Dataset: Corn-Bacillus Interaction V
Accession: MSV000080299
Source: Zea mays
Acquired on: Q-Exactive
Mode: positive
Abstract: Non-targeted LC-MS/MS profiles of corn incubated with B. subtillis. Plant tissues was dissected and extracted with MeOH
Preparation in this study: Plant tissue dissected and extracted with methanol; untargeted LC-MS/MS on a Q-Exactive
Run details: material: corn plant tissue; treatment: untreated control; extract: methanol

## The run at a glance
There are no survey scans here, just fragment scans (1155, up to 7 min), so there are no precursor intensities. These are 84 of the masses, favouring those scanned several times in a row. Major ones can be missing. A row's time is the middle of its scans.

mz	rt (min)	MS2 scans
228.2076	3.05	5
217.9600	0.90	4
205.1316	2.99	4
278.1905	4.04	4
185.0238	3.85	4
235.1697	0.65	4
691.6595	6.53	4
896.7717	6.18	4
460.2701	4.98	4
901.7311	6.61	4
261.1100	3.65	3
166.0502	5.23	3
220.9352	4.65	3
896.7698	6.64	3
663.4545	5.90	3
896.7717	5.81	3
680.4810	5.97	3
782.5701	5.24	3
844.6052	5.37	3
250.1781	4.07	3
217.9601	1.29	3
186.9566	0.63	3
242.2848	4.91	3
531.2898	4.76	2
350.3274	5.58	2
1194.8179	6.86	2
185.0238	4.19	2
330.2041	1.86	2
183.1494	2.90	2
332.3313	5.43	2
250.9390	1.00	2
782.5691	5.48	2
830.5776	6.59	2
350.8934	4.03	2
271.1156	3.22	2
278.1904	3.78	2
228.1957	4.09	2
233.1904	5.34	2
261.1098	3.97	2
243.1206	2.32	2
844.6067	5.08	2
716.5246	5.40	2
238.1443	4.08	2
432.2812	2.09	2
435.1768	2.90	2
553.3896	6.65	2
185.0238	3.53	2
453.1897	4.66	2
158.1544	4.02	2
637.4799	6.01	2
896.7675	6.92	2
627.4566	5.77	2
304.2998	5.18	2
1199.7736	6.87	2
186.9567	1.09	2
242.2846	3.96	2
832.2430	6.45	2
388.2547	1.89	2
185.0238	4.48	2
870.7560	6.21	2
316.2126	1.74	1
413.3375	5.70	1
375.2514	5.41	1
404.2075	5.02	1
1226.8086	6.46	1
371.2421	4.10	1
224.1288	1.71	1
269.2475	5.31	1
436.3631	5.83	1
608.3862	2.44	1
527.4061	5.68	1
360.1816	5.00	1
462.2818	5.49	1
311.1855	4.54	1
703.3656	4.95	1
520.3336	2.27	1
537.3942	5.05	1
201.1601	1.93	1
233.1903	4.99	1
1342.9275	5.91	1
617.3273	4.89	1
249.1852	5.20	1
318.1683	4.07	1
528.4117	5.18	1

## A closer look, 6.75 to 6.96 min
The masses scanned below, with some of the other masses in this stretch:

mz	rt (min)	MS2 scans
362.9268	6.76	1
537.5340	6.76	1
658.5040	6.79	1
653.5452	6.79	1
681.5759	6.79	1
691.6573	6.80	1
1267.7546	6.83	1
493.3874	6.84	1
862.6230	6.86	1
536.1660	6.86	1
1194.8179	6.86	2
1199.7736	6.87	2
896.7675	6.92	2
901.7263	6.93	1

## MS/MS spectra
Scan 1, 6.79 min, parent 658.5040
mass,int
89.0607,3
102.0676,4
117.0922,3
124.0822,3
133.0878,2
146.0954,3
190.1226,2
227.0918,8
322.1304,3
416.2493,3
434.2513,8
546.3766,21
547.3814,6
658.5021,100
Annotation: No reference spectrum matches. No formula scored well.

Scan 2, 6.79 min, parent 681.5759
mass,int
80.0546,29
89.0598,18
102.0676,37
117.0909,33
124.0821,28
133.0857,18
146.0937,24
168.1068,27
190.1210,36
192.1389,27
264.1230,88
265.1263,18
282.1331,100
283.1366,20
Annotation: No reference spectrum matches. No formula scored well.

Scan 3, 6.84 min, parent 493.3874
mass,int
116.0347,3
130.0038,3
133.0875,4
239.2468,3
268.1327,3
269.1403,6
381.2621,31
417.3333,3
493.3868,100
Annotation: Ion formula probably C28H54NaO5+. This scan alone may not settle the call. Confidence 0.81.
Annotated peaks: 493.3868 precursor | 417.3333 C25H46NaO3+ | 381.2621 C20H38NaO5+
Possible structures for C28H54O5 [M+Na]+ (probability): 10% hexadecyl 2-(2-octan-4-yloxy-2-oxoethoxy)acetate, CCCCCCCCCCCCCCCCOC(=O)COCC(=O)OC(CCC)CCCC | 90% none of these

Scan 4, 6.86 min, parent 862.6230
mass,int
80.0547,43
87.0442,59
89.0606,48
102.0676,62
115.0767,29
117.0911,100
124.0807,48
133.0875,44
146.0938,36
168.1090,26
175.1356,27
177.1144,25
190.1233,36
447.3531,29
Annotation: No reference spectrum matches. No formula scored well.

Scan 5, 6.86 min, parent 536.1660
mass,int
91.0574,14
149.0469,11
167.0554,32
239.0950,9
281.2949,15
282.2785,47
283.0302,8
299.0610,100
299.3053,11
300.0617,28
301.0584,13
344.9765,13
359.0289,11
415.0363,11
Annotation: Reads as siloxane background ion. Confidence 0.95.

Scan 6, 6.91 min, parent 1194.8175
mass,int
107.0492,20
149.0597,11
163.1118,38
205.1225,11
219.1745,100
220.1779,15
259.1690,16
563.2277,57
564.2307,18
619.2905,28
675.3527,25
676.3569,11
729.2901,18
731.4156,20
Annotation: Likely Antioxidant 1010, CC(C)(C)c1cc(CCC(=O)OCC(COC(=O)CCc2cc(C(C)(C)C)c(O)c(C(C)(C)C)c2)(COC(=O)CCc2cc(C(C)(C)C)c(O)c(C(C)(C)C)c2)COC(=O)CCc2cc(C(C)(C)C)c(O)c(C(C)(C)C)c2)cc(C(C)(C)C)c1O (C73H108O12, [M+NH4]+). Confidence 0.83.
Annotated peaks: 731.4156 C44H59O9+ | 729.2901 C41H45O12+ | 675.3527 C40H51O9+ | 259.1690 C17H23O2+ | 219.1745 C15H23O+ | 205.1225 C13H17O2+ | 163.1118 C11H15O+ | 149.0597 C9H9O2+ | 107.0492 C7H7O+ hydroxybenzyl
Possible structures for C73H108O12 [M+NH4]+ (probability): 83% Antioxidant 1010, CC(C)(C)c1cc(CCC(=O)OCC(COC(=O)CCc2cc(C(C)(C)C)c(O)c(C(C)(C)C)c2)(COC(=O)CCc2cc(C(C)(C)C)c(O)c(C(C)(C)C)c2)COC(=O)CCc2cc(C(C)(C)C)c(O)c(C(C)(C)C)c2)cc(C(C)(C)C)c1O | 17% none of these

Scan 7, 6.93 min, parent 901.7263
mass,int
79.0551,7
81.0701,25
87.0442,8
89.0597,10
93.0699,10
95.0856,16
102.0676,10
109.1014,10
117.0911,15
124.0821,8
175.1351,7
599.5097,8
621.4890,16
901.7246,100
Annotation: Ion formula probably C59H97O6+. This scan alone may not settle the call. Confidence 0.81.
Annotated peaks: 901.7246 precursor | 621.4890 C41H65O4+ | 117.0911 C6H13O2+ | 109.1014 C8H13+ | 95.0856 C7H11+ | 93.0699 C7H9+ | 87.0442 C4H7O2+ | 81.0701 C6H9+ | 79.0551 C6H7+

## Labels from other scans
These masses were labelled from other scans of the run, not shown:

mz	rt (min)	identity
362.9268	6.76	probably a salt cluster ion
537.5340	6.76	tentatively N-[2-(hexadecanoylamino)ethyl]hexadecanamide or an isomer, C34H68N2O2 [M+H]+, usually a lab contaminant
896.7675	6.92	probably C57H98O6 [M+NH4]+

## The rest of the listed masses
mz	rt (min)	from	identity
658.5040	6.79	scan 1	not assigned
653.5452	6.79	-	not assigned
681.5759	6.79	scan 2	not assigned
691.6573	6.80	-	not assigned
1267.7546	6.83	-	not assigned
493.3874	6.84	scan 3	tentatively C28H54NaO5+
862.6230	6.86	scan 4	not assigned
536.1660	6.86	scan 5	probably a siloxane background ion
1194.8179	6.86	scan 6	likely Antioxidant 1010, C73H108O12 [M+NH4]+, usually a lab contaminant
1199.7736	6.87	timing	probably [M+Na]+ of the molecule that gives 1194.8179 (likely Antioxidant 1010), usually a lab contaminant
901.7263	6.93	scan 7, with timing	tentatively C59H97O6+, though it may just be [M+Na]+ of the molecule that gives 896.7675 (C57H98O6)

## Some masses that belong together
- At 6.86 min, 2 masses probably come from one molecule, likely Antioxidant 1010 (C73H108O12), usually a lab contaminant: 1194.8179 [M+NH4]+ and 1199.7736 [M+Na]+.